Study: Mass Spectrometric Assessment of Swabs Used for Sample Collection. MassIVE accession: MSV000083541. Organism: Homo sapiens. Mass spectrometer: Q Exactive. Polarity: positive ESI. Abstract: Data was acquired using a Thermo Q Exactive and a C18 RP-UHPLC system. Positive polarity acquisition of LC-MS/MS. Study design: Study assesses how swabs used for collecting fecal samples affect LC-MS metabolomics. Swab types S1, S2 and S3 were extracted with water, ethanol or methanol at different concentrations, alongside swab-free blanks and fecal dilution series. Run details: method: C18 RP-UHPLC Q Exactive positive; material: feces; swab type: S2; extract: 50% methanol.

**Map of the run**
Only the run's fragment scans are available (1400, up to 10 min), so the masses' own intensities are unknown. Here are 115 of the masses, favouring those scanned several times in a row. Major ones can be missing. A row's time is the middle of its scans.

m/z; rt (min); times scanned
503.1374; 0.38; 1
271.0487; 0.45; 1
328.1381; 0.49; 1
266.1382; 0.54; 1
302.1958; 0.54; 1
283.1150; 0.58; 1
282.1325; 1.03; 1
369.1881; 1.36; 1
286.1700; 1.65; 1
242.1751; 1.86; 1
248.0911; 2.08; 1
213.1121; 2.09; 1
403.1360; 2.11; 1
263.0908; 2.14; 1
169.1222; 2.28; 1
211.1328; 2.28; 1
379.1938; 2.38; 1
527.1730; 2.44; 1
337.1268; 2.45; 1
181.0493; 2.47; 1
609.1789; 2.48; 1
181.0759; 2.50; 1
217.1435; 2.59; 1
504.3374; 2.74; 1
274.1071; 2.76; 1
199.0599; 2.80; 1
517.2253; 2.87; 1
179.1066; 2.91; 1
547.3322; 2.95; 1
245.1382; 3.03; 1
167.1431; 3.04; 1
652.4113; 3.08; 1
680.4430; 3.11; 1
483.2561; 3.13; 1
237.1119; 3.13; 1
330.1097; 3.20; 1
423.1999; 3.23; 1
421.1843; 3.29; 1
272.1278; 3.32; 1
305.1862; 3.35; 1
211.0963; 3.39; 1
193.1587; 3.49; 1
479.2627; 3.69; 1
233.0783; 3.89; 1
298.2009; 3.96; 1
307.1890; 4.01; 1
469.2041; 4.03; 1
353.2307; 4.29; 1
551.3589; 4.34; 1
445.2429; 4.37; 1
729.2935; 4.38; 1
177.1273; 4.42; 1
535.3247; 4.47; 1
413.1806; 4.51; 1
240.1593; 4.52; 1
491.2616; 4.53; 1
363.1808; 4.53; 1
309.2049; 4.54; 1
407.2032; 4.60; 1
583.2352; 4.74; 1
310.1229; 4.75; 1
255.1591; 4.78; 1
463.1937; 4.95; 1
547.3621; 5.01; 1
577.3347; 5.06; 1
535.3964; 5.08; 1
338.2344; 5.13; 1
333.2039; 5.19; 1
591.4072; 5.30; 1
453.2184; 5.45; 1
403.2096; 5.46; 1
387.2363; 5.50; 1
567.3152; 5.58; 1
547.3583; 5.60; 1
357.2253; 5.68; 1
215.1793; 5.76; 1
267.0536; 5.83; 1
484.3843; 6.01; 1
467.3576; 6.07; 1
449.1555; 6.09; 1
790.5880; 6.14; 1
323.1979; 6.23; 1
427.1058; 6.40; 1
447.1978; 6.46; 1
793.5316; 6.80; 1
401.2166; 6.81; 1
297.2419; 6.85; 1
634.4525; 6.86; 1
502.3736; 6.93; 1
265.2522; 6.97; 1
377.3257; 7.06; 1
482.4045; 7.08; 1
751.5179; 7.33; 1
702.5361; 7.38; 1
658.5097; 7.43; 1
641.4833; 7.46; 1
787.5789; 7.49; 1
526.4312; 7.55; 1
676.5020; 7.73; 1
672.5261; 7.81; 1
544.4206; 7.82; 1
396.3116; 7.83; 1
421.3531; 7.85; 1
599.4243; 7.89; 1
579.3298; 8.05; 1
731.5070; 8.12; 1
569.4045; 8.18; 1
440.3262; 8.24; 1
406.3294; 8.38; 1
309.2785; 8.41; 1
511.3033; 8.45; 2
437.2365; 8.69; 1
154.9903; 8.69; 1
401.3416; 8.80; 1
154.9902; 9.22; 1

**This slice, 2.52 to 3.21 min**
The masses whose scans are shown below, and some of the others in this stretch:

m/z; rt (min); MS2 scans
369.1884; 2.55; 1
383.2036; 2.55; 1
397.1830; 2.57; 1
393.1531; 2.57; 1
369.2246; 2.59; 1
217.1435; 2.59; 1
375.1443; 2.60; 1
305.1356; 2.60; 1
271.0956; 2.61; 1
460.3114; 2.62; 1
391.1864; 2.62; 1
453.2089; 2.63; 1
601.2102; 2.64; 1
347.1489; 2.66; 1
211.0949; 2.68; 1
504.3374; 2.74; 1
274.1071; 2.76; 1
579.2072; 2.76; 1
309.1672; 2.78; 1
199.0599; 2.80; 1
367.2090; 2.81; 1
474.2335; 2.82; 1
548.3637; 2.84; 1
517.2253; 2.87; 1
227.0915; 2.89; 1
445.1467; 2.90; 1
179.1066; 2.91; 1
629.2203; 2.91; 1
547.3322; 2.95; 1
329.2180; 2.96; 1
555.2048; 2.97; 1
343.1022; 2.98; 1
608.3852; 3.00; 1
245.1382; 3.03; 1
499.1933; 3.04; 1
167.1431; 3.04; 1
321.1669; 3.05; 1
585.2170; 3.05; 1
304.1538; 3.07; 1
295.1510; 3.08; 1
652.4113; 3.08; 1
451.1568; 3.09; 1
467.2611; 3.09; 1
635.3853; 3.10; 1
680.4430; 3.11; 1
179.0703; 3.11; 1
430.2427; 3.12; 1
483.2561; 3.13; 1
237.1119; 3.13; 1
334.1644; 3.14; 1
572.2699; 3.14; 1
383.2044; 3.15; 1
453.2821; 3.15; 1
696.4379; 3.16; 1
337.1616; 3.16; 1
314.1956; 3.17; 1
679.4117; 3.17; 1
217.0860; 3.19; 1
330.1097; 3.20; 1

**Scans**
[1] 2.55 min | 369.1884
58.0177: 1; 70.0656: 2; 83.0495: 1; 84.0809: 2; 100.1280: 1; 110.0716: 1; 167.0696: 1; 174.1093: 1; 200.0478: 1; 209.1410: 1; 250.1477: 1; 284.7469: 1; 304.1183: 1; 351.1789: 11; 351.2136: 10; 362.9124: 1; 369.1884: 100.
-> Precursor loses H2O to 351.1789. Fragments with one fitting formula: 84.0809 C5H10N+, 83.0495 C5H7O+, 70.0656 C4H8N+. Possible markers: 84.0809 (lysine or pipecolate immonium), 70.0656 (proline immonium).

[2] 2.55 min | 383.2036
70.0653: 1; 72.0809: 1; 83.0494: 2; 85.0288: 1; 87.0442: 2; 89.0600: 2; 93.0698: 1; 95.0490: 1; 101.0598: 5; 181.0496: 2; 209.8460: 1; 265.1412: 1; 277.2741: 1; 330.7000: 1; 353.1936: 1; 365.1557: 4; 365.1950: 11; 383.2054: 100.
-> Precursor loses H2O to 365.1950, CH2O to 353.1936. Fragments with one fitting formula: 101.0598 C5H9O2+, 93.0698 C7H9+, 89.0600 C4H9O2+, 87.0442 C4H7O2+, 85.0288 C4H5O2+, 83.0494 C5H7O+, 72.0809 C4H10N+, 70.0653 C4H8N+. Possible markers: 89.0600 (polyethylene glycol unit).

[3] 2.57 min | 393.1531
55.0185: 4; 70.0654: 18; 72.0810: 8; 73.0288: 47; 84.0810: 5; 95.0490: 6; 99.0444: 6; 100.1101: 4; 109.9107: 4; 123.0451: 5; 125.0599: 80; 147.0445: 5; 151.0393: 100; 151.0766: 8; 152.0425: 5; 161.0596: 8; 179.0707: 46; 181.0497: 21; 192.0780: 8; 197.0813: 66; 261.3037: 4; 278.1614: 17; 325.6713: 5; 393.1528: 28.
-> Possibly a dimer of the ion at 197.0813. Fragments with one fitting formula: 125.0599 C7H9O2+, 99.0444 C5H7O2+, 84.0810 C5H10N+, 73.0288 C3H5O2+, 72.0810 C4H10N+, 70.0654 C4H8N+. Possible markers: 70.0654 (proline immonium). Tentative formulas, best first: C14H26N4O7P+, score 0.15.

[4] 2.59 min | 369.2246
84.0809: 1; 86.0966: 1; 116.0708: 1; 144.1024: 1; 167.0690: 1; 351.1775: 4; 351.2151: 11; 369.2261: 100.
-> Ion C18H34NaO6+, likely [M+Na]+ of C18H34O6; structure open.
Fragment ions: 369.2261: C18H34NaO6+ (precursor) | 351.2151: C18H32NaO5+ (H2O lost)

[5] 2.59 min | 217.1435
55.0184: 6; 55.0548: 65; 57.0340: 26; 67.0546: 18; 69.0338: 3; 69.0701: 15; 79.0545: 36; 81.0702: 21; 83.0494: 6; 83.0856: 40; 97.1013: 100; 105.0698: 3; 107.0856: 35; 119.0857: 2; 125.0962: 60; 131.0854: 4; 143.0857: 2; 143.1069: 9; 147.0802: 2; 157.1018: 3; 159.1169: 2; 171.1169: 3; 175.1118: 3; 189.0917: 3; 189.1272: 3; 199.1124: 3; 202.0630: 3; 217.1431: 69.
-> Tentatively the lipid MG 8:0;O (C11H22O5, [M+H-H2O]+).
Fragment ions: 217.1431: C11H21O4+ (precursor) | 143.1069: C8H15O2+ (C3H6O2 lost) | 125.0962: C8H13O+ (C3H8O3 lost) | 107.0856: C8H11+ | 97.1013: C7H13+ (C4H8O4 lost) | 83.0856: C6H11+ (C5H10O4 lost) | 83.0494: C5H7O+ (C6H14O3 lost) | 81.0702: C6H9+ (C5H12O4 lost) | 79.0545: C6H7+ | 69.0701: C5H9+ (C6H12O4 lost) | 67.0546: C5H7+ (C6H14O4 lost) | 57.0340: C3H5O+ (C8H16O3 lost) | 55.0548: C4H7+ (C7H14O4 lost) | 55.0184: C3H3O+ (C8H18O3 lost)

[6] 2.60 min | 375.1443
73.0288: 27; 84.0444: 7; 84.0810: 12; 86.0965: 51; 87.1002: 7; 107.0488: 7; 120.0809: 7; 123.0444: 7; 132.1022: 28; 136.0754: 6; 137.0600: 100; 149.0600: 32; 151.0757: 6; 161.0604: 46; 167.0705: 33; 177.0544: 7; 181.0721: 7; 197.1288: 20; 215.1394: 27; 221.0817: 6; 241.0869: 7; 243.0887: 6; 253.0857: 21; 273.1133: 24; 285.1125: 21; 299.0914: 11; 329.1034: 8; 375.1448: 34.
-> Fragments with one fitting formula: 132.1022 C6H14NO2+, 123.0444 C7H7O2+, 120.0809 C8H10N+, 86.0965 C5H12N+, 84.0810 C5H10N+, 84.0444 C4H6NO+, 73.0288 C3H5O2+. Possible markers: 86.0965 (leucine or isoleucine immonium).

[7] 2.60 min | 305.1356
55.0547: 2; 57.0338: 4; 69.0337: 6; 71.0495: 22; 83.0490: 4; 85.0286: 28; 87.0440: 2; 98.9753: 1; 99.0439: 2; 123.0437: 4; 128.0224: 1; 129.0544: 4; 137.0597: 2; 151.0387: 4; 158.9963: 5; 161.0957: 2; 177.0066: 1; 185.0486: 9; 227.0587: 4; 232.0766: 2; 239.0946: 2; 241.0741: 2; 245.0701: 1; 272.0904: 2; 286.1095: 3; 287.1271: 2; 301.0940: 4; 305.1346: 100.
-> Ion C15H22NaO5+, likely [M+Na]+ of C15H22O5; structure open.
Fragment ions: 305.1346: C15H22NaO5+ (precursor) | 287.1271: C15H20NaO4+ (H2O lost) | 161.0957: C11H13O+ (C4H9NaO4 lost) | 151.0387: C8H7O3+ (C7H15NaO2 lost) | 137.0597: C8H9O2+ (C7H13NaO3 lost) | 129.0544: C6H9O3+ (C9H13NaO2 lost) | 123.0437: C7H7O2+ (C8H15NaO3 lost) | 99.0439: C5H7O2+ | 87.0440: C4H7O2+ | 85.0286: C4H5O2+ | 83.0490: C5H7O+ | 71.0495: C4H7O+ | 69.0337: C4H5O+ | 57.0338: C3H5O+ | 55.0547: C4H7+

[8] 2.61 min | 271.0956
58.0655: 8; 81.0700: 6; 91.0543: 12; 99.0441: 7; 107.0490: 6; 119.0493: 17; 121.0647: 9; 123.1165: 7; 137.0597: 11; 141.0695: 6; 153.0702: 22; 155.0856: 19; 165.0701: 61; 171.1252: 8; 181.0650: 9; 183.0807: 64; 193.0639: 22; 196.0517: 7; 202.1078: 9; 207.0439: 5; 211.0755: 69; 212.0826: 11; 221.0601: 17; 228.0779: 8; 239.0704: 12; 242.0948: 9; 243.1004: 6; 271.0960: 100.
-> Tentatively COc1cc(C=Cc2ccc(O)c(C=O)c2)ccc1O or a related isomer (C16H14O4, [M+H]+). Class: Stilbenes.
Candidates for C16H14O4 [M+H]+, with the chance of each: COc1cc(C=Cc2ccc(O)c(C=O)c2)ccc1O, p=0.12 | COc1cc(C=Cc2ccc(O)cc2)cc(C=O)c1O (in silico), p=0.05 | other, p=0.83
Fragment ions: 271.0960: C16H15O4+ (precursor) | 242.0948: C15H14O3+• | 239.0704: C15H11O3+ (CH4O lost) | 228.0779: C14H12O3+• | 221.0601: C15H9O2+ | 212.0826: C14H12O2+• | 211.0755: C14H11O2+ (C2H4O2 lost) | 183.0807: C13H11O+ (C3H4O3 lost) | 181.0650: C13H9O+ (C3H6O3 lost) | 165.0701: C13H9+ (C3H6O4 lost) | 155.0856: C12H11+ (C4H4O4 lost) | 153.0702: C12H9+ (C4H6O4 lost) | 141.0695: C11H9+ (C5H6O4 lost) | 137.0597: C8H9O2+ (C8H6O2 lost) | 121.0647: C8H9O+ (C8H6O3 lost) | 119.0493: C8H7O+ (C8H8O3 lost) | 107.0490: C7H7O+ (C9H8O3 lost) | 99.0441: C5H7O2+ (C11H8O2 lost) | 91.0543: C7H7+ (C9H8O4 lost) | 81.0700: C6H9+ (C10H6O4 lost)

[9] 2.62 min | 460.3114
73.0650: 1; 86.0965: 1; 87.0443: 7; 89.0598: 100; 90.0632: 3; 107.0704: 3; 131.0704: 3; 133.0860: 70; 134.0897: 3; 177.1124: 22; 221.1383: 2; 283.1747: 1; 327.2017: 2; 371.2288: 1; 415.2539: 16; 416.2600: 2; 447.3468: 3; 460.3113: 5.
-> Tentatively PEG-10EO, CCOCCOCCOCCOCCOCCOCCOCCOCCOCCO (C20H42O10, [M+NH4]+). Class: Organooxygen compounds.
Candidates for C20H42O10 [M+NH4]+, with the chance of each: PEG-10EO, CCOCCOCCOCCOCCOCCOCCOCCOCCOCCO, p=0.55 | other, p=0.45
Fragment ions: 460.3113: C20H46NO10+ (precursor) | 415.2539: C18H39O10+ (C2H7N lost) | 177.1124: C8H17O4+ | 133.0860: C6H13O3+ | 89.0598: C4H9O2+ | 87.0443: C4H7O2+

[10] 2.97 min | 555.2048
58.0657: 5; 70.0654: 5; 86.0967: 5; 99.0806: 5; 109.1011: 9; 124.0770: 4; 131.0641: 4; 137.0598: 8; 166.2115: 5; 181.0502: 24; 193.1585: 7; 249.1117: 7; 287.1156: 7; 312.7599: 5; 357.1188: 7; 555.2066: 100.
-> Fragments with one fitting formula: 109.1011 C8H13+, 99.0806 C6H11O+, 86.0967 C5H12N+, 70.0654 C4H8N+, 58.0657 C3H8N+. Possible markers: 86.0967 (leucine or isoleucine immonium), 70.0654 (proline immonium).

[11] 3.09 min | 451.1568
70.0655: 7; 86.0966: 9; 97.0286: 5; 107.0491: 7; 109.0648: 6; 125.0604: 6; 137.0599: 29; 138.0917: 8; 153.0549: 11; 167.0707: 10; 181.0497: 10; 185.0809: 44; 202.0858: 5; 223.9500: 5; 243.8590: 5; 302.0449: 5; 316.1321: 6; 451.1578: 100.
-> Fragments with one fitting formula: 153.0549 C8H9O3+, 138.0917 C8H12NO+, 125.0604 C7H9O2+, 109.0648 C7H9O+, 97.0286 C5H5O2+, 86.0966 C5H12N+, 70.0655 C4H8N+. Possible markers: 86.0966 (leucine or isoleucine immonium), 70.0655 (proline immonium).

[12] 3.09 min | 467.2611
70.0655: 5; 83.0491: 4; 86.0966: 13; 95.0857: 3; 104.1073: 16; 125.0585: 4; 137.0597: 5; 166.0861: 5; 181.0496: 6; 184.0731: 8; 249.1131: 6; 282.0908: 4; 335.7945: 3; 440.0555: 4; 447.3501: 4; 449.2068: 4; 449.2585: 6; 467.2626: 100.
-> Fragments with one fitting formula: 104.1073 C5H14NO+, 95.0857 C7H11+, 86.0966 C5H12N+, 70.0655 C4H8N+. Possible markers: 104.1073 (choline), 70.0655 (proline immonium).

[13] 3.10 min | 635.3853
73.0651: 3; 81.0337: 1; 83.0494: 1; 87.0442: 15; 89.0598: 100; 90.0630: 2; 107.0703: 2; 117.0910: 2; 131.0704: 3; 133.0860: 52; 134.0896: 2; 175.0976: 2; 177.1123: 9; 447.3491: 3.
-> [M+H]+ of C28H58O15; probably HO-PEG14-OH, OCCOCCOCCOCCOCCOCCOCCOCCOCCOCCOCCOCCOCCOCCO or a near isomer. Class: Organooxygen compounds.
Candidates for C28H58O15 [M+H]+, with the chance of each: HO-PEG14-OH, OCCOCCOCCOCCOCCOCCOCCOCCOCCOCCOCCOCCOCCOCCO, p=0.42 | other, p=0.58
Fragment ions: 177.1123: C8H17O4+ | 133.0860: C6H13O3+ | 89.0598: C4H9O2+ | 87.0442: C4H7O2+

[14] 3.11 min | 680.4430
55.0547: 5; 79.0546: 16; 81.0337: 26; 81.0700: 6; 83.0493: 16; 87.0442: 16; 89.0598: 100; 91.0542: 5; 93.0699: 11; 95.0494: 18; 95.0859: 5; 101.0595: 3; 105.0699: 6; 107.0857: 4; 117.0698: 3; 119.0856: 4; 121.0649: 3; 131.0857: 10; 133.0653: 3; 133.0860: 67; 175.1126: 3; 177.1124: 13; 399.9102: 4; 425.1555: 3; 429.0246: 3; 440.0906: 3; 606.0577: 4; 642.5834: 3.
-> Tentatively OCCOCCOCCOCCOCCOCCOCCCCOCCOCCOCCOCCOCCOCCOCCO or a related isomer (C30H62O15, [M+NH4]+). Class: Organooxygen compounds. This scan alone may not settle the call.
Fragment ions: 177.1124: C8H17O4+ | 133.0860: C6H13O3+ | 131.0857: C10H11+ | 119.0856: C9H11+ | 105.0699: C8H9+ | 95.0859: C7H11+ | 95.0494: C6H7O+ | 93.0699: C7H9+ | 91.0542: C7H7+ | 89.0598: C4H9O2+ | 87.0442: C4H7O2+ | 83.0493: C5H7O+ | 81.0700: C6H9+ | 81.0337: C5H5O+ | 79.0546: C6H7+ | 55.0547: C4H7+

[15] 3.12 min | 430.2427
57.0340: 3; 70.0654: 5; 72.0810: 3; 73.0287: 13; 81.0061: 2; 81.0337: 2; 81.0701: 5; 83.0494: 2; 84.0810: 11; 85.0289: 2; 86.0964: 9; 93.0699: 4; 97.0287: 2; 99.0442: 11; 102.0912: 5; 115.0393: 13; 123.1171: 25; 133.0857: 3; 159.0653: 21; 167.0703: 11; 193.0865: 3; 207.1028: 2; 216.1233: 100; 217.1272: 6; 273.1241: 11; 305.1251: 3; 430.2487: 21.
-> Likely COC(=O)CCC(=O)OCCN1C(C)(C)CC(OC(=O)CCC(=O)OC)CC1(C)C (C21H35NO8, [M+H]+).
Candidates for C21H35NO8 [M+H]+, with the chance of each: COC(=O)CCC(=O)OCCN1C(C)(C)CC(OC(=O)CCC(=O)OC)CC1(C)C, p=0.75 | other, p=0.25
Fragment ions: 430.2487: C21H36NO8+ (precursor) | 216.1233: C10H18NO4+ | 167.0703: C9H11O3+ | 159.0653: C7H11O4+ (piece *CCOC(=O)CCC(=O)OC) | 123.1171: C9H15+ | 115.0393: C5H7O3+ (piece *C(=O)CCC(=O)OC) | 102.0912: C5H12NO+ | 99.0442: C5H7O2+ | 93.0699: C7H9+ | 86.0964: C5H12N+ | 84.0810: C5H10N+ tetrahydropyridinium (piperidine type) | 81.0701: C6H9+ | 73.0287: C3H5O2+ | 70.0654: C4H8N+

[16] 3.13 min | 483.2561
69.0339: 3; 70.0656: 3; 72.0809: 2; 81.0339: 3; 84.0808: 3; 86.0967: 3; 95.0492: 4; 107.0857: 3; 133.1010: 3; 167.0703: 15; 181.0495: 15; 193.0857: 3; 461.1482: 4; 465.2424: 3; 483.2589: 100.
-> Fragments with one fitting formula: 133.1010 C10H13+, 107.0857 C8H11+, 95.0492 C6H7O+, 86.0967 C5H12N+, 84.0808 C5H10N+, 81.0339 C5H5O+, 72.0809 C4H10N+, 70.0656 C4H8N+, 69.0339 C4H5O+. Possible markers: 86.0967 (leucine or isoleucine immonium), 84.0808 (lysine or pipecolate immonium), 70.0656 (proline immonium).

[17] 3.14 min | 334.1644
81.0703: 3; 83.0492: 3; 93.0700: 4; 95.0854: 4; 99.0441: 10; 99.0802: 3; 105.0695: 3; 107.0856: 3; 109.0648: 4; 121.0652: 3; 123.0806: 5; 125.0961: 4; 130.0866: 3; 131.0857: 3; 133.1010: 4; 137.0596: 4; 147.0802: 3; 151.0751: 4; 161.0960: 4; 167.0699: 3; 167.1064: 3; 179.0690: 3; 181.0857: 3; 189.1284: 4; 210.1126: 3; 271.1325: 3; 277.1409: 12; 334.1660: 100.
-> Tentative composition C18H24NO5+.
Fragment ions: 334.1660: C18H24NO5+ (precursor) | 271.1325: C17H19O3+ (CH5NO2 lost) | 210.1126: C11H16NO3+ (C7H8O2 lost) | 189.1284: C13H17O+ (C5H7NO4 lost) | 181.0857: C10H13O3+ (C8H11NO2 lost) | 167.1064: C10H15O2+ (C8H9NO3 lost) | 167.0699: C9H11O3+ (C9H13NO2 lost) | 161.0960: C11H13O+ (C7H11NO4 lost) | 151.0751: C9H11O2+ (C9H13NO3 lost) | 147.0802: C10H11O+ (C8H13NO4 lost) | 137.0596: C8H9O2+ (C10H15NO3 lost) | 133.1010: C10H13+ | 131.0857: C10H11+ | 130.0866: C6H12NO2+ | 125.0961: C8H13O+ | 123.0806: C8H11O+ | 121.0652: C8H9O+ | 109.0648: C7H9O+ | 107.0856: C8H11+ | 105.0695: C8H9+ | 99.0802: C6H11O+ | 99.0441: C5H7O2+ | 95.0854: C7H11+ | 93.0700: C7H9+ | 83.0492: C5H7O+ | 81.0703: C6H9+

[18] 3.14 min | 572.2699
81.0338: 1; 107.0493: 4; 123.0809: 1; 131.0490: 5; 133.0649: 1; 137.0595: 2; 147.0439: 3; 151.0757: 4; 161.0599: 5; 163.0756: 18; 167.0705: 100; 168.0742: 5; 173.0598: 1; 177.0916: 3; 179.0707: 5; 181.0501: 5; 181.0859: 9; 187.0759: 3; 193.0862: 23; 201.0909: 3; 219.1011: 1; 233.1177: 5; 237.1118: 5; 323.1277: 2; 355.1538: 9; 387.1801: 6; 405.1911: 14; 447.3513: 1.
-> Tentatively Ssioriside, COc1cc(CC(CO)C(COC2OCC(O)C(O)C2O)Cc2cc(OC)c(O)c(OC)c2)cc(OC)c1O or a related isomer (C27H38O12, [M+NH4]+). Class: Lignan glycosides.
Fragment ions: 405.1911: C22H29O7+ (C5H13NO5 lost) | 237.1118: C13H17O4+ | 233.1177: C14H17O3+ | 193.0862: C11H13O3+ | 181.0859: C10H13O3+ | 181.0501: C9H9O4+ | 179.0707: C10H11O3+ | 167.0705: C9H11O3+ | 163.0756: C10H11O2+ | 161.0599: C10H9O2+ | 151.0757: C9H11O2+ | 131.0490: C9H7O+

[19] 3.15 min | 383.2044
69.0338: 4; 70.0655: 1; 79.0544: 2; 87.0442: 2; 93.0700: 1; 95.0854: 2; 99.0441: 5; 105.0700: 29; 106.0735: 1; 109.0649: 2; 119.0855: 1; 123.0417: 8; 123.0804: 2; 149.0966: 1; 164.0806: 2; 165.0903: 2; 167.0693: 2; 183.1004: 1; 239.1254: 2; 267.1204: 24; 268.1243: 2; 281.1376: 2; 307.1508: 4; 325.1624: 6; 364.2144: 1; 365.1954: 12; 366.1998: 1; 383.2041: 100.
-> Tentative composition C18H32NaO7+. This scan alone may not settle the call.
Fragment ions: 383.2041: C18H32NaO7+ (precursor) | 365.1954: C18H30NaO6+ (H2O lost) | 325.1624: C15H26NaO6+ (C3H6O lost) | 307.1508: C15H24NaO5+ (C3H8O2 lost) | 267.1204: C12H20NaO5+ (C6H12O2 lost) | 239.1254: C11H20NaO4+ (C7H12O3 lost) | 165.0903: C10H13O2+ | 149.0966: C10H13O+ | 123.0804: C8H11O+ | 123.0417: C5H8NaO2+ | 119.0855: C9H11+ | 109.0649: C7H9O+ | 105.0700: C8H9+ | 99.0441: C5H7O2+ | 95.0854: C7H11+ | 93.0700: C7H9+ | 87.0442: C4H7O2+ | 79.0544: C6H7+ | 69.0338: C4H5O+

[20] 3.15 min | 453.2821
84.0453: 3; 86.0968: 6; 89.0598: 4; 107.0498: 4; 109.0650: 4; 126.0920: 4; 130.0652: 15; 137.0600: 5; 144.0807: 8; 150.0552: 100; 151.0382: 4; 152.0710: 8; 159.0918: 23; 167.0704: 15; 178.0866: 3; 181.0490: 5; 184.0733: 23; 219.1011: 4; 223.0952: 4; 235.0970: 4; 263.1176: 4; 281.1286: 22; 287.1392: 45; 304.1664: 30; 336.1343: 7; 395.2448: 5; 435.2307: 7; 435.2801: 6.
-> Fragments with one fitting formula: 159.0918 C10H11N2+, 152.0710 C8H10NO2+, 144.0807 C10H10N+, 130.0652 C9H8N+, 86.0968 C5H12N+. Possible markers: 159.0918 (tryptophan immonium).

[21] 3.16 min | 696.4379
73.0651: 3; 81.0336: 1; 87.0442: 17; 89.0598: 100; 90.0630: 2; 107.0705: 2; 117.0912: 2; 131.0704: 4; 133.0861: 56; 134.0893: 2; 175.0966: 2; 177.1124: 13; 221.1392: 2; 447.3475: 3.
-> Likely HO-PEG15-OH, OCCOCCOCCOCCOCCOCCOCCOCCOCCOCCOCCOCCOCCOCCOCCO (C30H62O16, [M+NH4]+). Class: Organooxygen compounds.
Candidates for C30H62O16 [M+NH4]+, with the chance of each: HO-PEG15-OH, OCCOCCOCCOCCOCCOCCOCCOCCOCCOCCOCCOCCOCCOCCOCCO, p=0.74 | other, p=0.26
Fragment ions: 177.1124: C8H17O4+ (piece *CCOCCOCCOCCO) | 133.0861: C6H13O3+ (piece *CCOCCOCCO) | 131.0704: C6H11O3+ | 89.0598: C4H9O2+ (piece *CCOCCO) | 87.0442: C4H7O2+

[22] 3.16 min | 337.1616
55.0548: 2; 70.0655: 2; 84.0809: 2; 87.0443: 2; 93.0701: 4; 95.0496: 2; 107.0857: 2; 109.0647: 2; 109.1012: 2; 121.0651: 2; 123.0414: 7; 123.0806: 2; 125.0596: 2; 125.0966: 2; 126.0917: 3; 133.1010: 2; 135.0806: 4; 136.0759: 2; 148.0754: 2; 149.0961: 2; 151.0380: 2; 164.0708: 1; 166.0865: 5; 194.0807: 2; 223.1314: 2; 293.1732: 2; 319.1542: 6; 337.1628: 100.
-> Precursor loses CO2 to 293.1732. Fragments with one fitting formula: 136.0759 C8H10NO+, 135.0806 C9H11O+, 133.1010 C10H13+, 126.0917 C7H12NO+, 125.0966 C8H13O+, 123.0806 C8H11O+, 121.0651 C8H9O+, 109.1012 C8H13+, 107.0857 C8H11+, 95.0496 C6H7O+, 93.0701 C7H9+, 87.0443 C4H7O2+, 84.0809 C5H10N+, 70.0655 C4H8N+, 55.0548 C4H7+. Possible markers: 136.0759 (tyrosine immonium), 84.0809 (lysine or pipecolate immonium), 70.0655 (proline immonium).

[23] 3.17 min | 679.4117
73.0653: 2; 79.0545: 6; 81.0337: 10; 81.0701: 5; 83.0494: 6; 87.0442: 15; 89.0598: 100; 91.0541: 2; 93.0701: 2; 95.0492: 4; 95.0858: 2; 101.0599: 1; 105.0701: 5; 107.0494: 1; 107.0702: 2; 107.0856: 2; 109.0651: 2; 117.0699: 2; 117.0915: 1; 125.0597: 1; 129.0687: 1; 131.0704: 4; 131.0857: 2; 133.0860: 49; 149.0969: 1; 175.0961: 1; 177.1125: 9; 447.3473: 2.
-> Appears at about the same time as scan 21, and together they fit one molecule, C30H62O16, as [M+NH4]+ there and [M+H]+ here. Tentatively HO-PEG15-OH, OCCOCCOCCOCCOCCOCCOCCOCCOCCOCCOCCOCCOCCOCCOCCO (C30H62O16, [M+H]+).
Candidates for C30H62O16 [M+H]+, with the chance of each: HO-PEG15-OH, OCCOCCOCCOCCOCCOCCOCCOCCOCCOCCOCCOCCOCCOCCOCCO, p=0.56 | other, p=0.44
Fragment ions: 177.1125: C8H17O4+ | 133.0860: C6H13O3+ | 131.0704: C6H11O3+ | 105.0701: C8H9+ | 95.0492: C6H7O+ | 89.0598: C4H9O2+ | 87.0442: C4H7O2+ | 83.0494: C5H7O+ | 81.0701: C6H9+ | 81.0337: C5H5O+ | 79.0545: C6H7+

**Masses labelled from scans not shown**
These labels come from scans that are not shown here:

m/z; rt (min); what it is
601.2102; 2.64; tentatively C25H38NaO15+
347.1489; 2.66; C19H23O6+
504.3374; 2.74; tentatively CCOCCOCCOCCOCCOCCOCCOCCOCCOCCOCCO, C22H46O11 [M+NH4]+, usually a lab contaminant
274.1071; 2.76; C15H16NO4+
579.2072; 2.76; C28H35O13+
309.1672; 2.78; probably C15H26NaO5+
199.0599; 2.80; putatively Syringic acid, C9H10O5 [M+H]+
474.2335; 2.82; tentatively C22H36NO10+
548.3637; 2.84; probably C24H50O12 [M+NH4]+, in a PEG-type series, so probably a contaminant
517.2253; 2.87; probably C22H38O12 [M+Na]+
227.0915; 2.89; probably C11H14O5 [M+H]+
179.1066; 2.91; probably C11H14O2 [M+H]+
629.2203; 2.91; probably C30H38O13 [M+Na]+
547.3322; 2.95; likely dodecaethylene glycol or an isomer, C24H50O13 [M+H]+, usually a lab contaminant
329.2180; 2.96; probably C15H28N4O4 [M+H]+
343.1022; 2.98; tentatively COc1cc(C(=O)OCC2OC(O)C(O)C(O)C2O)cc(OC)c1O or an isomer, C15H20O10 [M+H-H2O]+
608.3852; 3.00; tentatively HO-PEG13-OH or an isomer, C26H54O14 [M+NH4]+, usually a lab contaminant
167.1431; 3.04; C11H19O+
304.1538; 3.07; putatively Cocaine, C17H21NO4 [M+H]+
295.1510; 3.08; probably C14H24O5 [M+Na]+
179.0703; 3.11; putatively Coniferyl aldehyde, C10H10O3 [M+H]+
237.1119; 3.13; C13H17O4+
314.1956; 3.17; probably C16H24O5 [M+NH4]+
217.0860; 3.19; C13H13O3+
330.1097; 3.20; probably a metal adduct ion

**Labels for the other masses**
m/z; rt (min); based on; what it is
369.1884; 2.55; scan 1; unknown
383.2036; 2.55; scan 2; unknown
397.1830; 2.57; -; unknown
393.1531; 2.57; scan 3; unknown
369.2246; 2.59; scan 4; probably C18H34O6 [M+Na]+
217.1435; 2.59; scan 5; tentatively MG 8:0;O, C11H22O5 [M+H-H2O]+
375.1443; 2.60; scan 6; unknown
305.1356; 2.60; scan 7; probably C15H22O5 [M+Na]+
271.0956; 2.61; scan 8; tentatively COc1cc(C=Cc2ccc(O)c(C=O)c2)ccc1O or an isomer, C16H14O4 [M+H]+
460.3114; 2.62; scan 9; tentatively PEG-10EO, C20H42O10 [M+NH4]+, usually a lab contaminant
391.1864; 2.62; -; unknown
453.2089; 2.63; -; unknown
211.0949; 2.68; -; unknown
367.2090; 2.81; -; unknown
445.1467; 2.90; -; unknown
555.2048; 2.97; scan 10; unknown
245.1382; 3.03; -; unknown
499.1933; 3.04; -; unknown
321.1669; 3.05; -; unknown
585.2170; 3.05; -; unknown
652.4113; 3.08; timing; probably [M+NH4]+ of the molecule that gives 635.3853 (likely HO-PEG14-OH or an isomer), usually a lab contaminant
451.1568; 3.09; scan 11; unknown
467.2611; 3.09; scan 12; unknown
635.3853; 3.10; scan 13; likely HO-PEG14-OH or an isomer, C28H58O15 [M+H]+, usually a lab contaminant
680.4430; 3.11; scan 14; tentatively OCCOCCOCCOCCOCCOCCOCCCCOCCOCCOCCOCCOCCOCCOCCO or an isomer, C30H62O15 [M+NH4]+, usually a lab contaminant
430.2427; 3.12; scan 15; likely COC(=O)CCC(=O)OCCN1C(C)(C)CC(OC(=O)CCC(=O)OC)CC1(C)C, C21H35NO8 [M+H]+, usually a lab contaminant
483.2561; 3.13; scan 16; unknown
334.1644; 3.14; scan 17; tentatively C18H24NO5+
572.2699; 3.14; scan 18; tentatively Ssioriside or an isomer, C27H38O12 [M+NH4]+
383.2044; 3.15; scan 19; tentatively C18H32NaO7+
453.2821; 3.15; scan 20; unknown
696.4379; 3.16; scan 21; likely HO-PEG15-OH, C30H62O16 [M+NH4]+, usually a lab contaminant
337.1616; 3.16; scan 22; unknown
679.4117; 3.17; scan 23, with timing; probably [M+H]+ of the molecule that gives 696.4379 (likely HO-PEG15-OH), usually a lab contaminant

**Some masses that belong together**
- At 3.10 min, 2 masses probably come from one molecule, likely HO-PEG14-OH or an isomer (C28H58O15), usually a lab contaminant: 635.3853 [M+H]+ and 652.4113 [M+NH4]+.
- At 3.16 min, 2 masses probably come from one molecule, likely HO-PEG15-OH (C30H62O16), usually a lab contaminant: 696.4379 [M+NH4]+ and 679.4117 [M+H]+.